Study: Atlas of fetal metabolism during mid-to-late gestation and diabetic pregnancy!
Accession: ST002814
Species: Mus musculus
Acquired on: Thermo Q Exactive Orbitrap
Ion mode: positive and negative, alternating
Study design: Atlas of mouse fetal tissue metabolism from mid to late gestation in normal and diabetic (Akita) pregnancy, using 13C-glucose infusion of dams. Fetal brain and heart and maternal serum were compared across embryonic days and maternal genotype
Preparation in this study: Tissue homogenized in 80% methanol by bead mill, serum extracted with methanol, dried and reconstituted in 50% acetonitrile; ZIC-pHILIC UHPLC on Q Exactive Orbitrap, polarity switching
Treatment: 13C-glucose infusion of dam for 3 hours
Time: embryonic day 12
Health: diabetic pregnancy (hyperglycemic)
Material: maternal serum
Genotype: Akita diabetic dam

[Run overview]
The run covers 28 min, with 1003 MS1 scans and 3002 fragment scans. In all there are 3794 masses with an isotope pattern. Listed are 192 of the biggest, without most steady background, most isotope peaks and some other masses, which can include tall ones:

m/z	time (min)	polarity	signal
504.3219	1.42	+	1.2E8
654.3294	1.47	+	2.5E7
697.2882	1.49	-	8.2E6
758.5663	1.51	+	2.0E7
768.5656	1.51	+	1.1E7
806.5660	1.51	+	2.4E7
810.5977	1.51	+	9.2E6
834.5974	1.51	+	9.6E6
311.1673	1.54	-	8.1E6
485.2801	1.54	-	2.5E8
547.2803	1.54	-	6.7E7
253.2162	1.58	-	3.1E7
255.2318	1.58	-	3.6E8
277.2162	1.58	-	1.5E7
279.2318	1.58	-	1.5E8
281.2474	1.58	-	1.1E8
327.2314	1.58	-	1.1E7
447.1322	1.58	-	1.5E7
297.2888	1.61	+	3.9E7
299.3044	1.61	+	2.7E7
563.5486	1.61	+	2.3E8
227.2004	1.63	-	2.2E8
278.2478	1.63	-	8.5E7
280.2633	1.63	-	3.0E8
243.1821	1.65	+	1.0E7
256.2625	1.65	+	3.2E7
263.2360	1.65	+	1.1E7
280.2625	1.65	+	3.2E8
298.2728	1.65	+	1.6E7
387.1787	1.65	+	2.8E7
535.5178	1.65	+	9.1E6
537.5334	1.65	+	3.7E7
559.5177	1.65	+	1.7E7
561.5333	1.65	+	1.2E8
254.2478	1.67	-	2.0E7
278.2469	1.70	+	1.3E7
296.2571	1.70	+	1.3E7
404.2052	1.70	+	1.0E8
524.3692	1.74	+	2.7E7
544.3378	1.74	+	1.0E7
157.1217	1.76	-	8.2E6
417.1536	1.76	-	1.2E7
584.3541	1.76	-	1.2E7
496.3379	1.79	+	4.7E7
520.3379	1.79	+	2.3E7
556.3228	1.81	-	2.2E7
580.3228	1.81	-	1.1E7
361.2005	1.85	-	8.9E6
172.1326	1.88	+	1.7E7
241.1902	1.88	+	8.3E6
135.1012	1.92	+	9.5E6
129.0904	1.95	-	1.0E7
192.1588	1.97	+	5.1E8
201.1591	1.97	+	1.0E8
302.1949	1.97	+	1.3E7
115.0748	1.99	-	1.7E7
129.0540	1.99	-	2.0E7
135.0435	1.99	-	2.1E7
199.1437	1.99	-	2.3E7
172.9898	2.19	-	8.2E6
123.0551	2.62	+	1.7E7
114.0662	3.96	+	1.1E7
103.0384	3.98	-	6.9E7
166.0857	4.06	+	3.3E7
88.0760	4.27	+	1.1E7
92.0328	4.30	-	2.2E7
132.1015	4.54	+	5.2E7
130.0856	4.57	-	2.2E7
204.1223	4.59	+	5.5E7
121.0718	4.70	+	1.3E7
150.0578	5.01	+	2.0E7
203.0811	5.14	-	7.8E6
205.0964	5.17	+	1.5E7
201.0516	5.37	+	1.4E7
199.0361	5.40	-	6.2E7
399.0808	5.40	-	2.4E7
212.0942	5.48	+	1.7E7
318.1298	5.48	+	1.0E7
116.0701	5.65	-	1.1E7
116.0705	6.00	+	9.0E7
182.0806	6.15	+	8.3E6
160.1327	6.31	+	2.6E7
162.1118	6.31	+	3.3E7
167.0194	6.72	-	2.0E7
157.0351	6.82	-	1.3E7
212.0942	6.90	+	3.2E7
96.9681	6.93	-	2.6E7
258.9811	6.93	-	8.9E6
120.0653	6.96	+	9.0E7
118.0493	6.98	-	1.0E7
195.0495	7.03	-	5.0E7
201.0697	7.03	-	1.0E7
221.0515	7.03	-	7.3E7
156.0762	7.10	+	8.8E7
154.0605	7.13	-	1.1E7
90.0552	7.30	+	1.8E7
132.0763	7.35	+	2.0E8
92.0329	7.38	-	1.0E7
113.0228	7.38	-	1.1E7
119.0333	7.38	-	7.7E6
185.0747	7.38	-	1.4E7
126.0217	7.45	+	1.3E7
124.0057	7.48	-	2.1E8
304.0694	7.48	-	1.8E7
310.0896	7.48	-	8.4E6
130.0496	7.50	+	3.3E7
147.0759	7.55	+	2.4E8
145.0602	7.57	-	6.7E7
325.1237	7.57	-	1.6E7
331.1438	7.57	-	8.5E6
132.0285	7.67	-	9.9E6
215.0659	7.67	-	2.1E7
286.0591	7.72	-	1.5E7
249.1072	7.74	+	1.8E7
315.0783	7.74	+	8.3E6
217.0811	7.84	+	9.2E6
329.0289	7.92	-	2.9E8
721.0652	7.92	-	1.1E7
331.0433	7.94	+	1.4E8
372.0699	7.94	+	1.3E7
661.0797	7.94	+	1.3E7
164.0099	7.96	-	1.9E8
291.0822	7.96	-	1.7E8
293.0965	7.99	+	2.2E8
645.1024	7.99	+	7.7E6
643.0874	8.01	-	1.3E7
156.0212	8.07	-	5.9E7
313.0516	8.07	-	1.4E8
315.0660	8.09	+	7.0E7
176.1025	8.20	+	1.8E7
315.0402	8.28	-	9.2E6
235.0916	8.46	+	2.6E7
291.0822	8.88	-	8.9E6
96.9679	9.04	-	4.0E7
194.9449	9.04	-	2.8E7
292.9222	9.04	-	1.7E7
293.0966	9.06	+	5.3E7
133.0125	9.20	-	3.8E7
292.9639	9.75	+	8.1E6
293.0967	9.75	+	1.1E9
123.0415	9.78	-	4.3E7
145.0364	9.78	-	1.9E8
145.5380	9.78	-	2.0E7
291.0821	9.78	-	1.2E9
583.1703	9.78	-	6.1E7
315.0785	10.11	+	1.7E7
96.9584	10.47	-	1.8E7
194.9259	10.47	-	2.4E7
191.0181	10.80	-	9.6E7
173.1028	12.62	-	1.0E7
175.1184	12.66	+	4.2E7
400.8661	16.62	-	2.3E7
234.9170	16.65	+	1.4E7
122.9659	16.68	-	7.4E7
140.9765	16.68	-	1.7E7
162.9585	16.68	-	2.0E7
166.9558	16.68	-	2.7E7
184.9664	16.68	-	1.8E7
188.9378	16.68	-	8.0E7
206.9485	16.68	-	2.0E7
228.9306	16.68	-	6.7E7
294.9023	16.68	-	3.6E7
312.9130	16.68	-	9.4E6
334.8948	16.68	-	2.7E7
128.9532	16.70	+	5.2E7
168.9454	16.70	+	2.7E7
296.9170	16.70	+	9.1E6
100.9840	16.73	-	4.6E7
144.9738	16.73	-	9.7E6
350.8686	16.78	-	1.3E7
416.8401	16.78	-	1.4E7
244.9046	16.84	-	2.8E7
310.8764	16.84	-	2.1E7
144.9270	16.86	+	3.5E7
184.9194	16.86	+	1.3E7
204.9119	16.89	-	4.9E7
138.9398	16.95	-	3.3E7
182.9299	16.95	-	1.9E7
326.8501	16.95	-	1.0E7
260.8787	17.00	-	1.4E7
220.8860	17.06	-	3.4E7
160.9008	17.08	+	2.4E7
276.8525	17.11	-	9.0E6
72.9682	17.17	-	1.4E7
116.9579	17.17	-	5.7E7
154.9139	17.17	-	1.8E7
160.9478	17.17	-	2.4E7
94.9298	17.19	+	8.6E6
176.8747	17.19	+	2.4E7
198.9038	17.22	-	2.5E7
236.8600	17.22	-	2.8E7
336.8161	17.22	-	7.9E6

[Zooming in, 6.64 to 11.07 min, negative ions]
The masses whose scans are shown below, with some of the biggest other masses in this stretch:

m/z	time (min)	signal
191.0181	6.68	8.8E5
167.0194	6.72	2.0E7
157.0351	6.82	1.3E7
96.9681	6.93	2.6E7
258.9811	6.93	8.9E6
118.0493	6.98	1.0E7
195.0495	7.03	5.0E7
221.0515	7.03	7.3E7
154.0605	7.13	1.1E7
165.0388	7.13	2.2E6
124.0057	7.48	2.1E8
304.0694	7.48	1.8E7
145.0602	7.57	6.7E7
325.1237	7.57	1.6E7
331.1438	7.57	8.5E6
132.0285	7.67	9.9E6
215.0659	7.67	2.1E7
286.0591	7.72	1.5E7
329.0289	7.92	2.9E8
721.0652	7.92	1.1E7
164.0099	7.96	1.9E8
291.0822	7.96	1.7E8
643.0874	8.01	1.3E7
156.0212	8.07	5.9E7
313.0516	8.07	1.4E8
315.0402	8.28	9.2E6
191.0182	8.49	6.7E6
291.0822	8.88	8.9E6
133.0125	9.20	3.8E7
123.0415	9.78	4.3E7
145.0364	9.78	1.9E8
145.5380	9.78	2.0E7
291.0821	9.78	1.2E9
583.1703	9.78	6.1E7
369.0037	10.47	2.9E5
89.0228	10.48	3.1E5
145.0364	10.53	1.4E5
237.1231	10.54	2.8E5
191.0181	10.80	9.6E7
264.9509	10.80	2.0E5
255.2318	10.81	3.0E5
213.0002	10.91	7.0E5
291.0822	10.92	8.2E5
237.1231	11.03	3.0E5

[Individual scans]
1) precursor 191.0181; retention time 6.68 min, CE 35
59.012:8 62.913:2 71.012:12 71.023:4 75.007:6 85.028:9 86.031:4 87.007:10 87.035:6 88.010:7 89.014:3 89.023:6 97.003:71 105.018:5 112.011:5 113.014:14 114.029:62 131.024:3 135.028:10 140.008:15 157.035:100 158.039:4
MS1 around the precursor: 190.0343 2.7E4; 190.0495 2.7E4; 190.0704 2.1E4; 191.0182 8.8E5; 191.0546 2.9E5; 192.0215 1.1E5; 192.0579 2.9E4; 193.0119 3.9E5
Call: Composition C6H7O7-; not identified further. This scan alone may not settle the call. Some main peaks are unassigned, so the spectrum may be mixed.

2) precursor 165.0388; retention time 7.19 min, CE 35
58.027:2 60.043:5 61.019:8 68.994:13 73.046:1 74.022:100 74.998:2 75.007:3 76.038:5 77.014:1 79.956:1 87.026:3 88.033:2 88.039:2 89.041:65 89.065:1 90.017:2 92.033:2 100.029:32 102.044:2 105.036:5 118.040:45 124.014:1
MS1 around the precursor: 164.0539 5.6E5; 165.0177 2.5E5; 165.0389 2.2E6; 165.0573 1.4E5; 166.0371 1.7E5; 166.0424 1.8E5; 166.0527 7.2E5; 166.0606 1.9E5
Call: Composition C5H9O6-; not identified further. This scan alone may not settle the call. Some main peaks are unassigned, so the spectrum may be mixed.

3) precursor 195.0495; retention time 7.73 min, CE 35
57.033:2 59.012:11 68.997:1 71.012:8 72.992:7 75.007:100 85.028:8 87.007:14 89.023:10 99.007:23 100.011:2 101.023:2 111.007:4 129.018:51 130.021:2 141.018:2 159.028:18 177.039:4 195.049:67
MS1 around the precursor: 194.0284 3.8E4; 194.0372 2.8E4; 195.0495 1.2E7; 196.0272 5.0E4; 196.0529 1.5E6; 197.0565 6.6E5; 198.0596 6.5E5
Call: Composition C6H11O7-; not identified further. This scan alone may not settle the call. Some main peaks are unassigned, so the spectrum may be mixed.

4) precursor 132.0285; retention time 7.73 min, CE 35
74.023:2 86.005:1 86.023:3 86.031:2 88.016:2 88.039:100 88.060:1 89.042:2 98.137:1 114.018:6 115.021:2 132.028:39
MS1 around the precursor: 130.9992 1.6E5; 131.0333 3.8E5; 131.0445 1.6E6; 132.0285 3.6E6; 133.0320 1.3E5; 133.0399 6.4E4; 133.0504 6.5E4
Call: Composition C4H6NO4-; not identified further. This scan alone may not settle the call.

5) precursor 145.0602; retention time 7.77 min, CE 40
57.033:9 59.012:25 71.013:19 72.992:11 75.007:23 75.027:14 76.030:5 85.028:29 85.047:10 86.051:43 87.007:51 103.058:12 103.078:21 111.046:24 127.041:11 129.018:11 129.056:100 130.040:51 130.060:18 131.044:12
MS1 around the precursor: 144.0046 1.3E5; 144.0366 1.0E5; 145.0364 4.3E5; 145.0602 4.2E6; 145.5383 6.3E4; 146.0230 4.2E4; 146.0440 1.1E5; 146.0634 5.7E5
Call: Composition C5H9N2O3-; not identified further. This scan alone may not settle the call. Some main peaks are unassigned, so the spectrum may be mixed.

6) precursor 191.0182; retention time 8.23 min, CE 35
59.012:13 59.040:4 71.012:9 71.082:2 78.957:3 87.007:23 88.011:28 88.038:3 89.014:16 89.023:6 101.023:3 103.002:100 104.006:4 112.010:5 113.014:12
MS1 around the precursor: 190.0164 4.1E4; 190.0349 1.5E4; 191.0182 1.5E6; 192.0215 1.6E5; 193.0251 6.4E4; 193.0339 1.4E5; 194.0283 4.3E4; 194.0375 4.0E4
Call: Best ion formula, uncertain: C6H7O7-. Some main peaks are unassigned, so the spectrum may be mixed.

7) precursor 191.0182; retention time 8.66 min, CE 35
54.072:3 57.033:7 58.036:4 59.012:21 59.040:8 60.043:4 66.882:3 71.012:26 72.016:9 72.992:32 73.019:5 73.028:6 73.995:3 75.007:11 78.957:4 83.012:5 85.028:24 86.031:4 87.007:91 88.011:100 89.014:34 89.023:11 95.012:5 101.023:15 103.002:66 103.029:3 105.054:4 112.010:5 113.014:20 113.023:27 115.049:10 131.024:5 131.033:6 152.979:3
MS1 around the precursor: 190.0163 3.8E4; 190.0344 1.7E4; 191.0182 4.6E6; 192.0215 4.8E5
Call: Best ion formula, uncertain: C6H7O7-. Some main peaks are unassigned, so the spectrum may be mixed.

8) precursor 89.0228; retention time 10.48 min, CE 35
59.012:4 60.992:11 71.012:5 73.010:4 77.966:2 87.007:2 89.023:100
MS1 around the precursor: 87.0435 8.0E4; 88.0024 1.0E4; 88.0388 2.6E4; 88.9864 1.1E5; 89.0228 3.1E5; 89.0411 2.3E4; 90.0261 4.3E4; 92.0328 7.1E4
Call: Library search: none. No formula scored well. Mass differences fit H2O to 71.012, C2H4 to 60.992, CH2O to 59.012.

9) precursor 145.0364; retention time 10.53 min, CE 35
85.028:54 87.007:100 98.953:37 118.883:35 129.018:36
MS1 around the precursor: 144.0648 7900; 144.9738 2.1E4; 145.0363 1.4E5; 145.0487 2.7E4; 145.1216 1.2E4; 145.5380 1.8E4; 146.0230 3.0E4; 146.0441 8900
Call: Best ion formula, uncertain: C3H5N4O3-. Estimated probability 0.54.
Peaks:
129.018 C3H3N3O3-•
Structure candidates for C3H6N4O3 [M-H]-, most likely first:
0.31 Triuret, NC(=O)NC(=O)NC(N)=O
0.69 not listed

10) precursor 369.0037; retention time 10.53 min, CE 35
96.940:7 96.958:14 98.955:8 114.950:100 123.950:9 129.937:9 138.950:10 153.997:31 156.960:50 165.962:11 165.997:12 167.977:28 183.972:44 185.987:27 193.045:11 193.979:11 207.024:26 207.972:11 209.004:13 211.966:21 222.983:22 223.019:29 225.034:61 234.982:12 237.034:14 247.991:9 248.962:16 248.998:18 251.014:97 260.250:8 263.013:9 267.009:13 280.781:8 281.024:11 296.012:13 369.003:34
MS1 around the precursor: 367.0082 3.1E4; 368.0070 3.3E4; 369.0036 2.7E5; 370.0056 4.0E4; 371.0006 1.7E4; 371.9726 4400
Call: Reads as inorganic or metal-containing ion. Estimated probability 0.80.

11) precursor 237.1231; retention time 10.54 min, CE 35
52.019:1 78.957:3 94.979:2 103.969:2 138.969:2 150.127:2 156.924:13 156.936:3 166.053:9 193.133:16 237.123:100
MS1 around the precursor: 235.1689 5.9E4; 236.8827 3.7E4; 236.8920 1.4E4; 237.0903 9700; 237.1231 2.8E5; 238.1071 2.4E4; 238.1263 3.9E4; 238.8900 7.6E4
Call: Best ion formula, uncertain: C12H17N2O3-. This spectrum alone may not be enough to confirm it.

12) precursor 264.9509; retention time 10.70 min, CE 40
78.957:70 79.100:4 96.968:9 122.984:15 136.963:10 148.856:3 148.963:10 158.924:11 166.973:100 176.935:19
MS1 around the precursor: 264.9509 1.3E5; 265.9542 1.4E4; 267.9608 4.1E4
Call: Tentatively 2,3-Bisphosphoglyceric acid, O=C(O)C(COP(=O)(O)O)OP(=O)(O)O (C3H8O10P2, [M-H]-).

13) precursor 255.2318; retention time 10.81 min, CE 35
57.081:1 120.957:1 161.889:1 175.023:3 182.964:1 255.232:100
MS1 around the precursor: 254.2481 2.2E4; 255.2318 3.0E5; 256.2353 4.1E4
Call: Best ion formula, uncertain: C16H31O2-.

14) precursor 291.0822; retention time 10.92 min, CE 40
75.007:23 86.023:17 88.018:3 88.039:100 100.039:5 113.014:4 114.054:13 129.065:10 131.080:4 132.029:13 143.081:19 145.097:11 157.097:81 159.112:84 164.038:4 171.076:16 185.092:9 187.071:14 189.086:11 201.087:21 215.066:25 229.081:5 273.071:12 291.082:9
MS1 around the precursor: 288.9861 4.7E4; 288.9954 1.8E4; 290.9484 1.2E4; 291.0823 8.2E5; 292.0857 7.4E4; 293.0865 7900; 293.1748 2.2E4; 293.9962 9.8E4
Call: C10H16N2O8, seen as [M-H]-; assigned to EDTA, O=C(O)CN(CCN(CC(=O)O)CC(=O)O)CC(=O)O.

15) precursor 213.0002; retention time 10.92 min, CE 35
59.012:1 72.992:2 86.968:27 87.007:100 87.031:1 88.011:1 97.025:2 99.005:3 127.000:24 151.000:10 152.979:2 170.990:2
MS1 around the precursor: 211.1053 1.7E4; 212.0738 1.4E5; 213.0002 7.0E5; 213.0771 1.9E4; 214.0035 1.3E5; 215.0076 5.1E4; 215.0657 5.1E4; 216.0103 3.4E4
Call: Composition C6H6NaO7-; not identified further. Another ion of the same compound would help confirm this.

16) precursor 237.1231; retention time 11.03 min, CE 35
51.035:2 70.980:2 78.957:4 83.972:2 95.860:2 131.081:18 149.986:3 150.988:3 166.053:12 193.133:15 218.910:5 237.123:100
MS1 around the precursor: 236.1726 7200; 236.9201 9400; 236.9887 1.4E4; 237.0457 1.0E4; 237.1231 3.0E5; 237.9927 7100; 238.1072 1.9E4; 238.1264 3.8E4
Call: Best ion formula, uncertain: C12H17N2O3-. This scan alone may not settle the call.

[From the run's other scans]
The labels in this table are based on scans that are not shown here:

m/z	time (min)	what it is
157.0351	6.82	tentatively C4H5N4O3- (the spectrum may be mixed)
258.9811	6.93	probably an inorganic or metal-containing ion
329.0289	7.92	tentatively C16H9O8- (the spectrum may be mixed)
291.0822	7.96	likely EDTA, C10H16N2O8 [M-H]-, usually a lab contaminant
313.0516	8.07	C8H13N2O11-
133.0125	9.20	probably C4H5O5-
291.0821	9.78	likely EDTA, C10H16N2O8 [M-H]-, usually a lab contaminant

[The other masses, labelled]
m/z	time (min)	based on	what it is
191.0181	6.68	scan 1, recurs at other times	probably C6H7O7- (the spectrum may be mixed) (perhaps background, or a peak's tail)
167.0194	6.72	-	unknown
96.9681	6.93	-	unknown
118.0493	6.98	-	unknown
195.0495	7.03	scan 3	probably C6H11O7- (the spectrum may be mixed)
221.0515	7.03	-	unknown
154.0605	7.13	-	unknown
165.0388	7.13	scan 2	probably C5H9O6- (the spectrum may be mixed)
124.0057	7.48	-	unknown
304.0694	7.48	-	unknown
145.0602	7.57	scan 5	probably C5H9N2O3- (the spectrum may be mixed)
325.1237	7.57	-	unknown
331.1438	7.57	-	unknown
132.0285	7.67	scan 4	probably C4H6NO4-
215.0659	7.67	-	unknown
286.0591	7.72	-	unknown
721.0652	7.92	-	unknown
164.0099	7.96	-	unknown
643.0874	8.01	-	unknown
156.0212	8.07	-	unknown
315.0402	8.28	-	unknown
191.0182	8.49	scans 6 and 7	tentatively C6H7O7- (the spectrum may be mixed)
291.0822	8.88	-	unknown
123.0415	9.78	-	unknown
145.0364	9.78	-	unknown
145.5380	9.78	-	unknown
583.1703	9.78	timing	probably [2M-H]- of the molecule that gives 291.0821 (likely EDTA), usually a lab contaminant
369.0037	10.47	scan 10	probably an inorganic or metal-containing ion
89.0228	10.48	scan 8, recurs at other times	unknown (perhaps background, or a peak's tail)
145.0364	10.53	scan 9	tentatively C3H5N4O3-
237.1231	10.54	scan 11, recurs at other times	tentatively C12H17N2O3- (perhaps background, or a peak's tail)
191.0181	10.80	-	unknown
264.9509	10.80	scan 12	tentatively 2,3-Bisphosphoglyceric acid, C3H8O10P2 [M-H]-
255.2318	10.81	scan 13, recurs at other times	tentatively C16H31O2- (perhaps background, or a peak's tail)
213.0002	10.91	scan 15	probably C6H6NaO7-
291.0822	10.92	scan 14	likely EDTA, C10H16N2O8 [M-H]-, usually a lab contaminant
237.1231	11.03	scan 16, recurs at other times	tentatively C12H17N2O3- (perhaps background, or a peak's tail)

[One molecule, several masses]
- At 9.78 min, 2 masses probably come from one molecule, likely EDTA (C10H16N2O8), usually a lab contaminant: 291.0821 [M-H]- and 583.1703 [2M-H]-.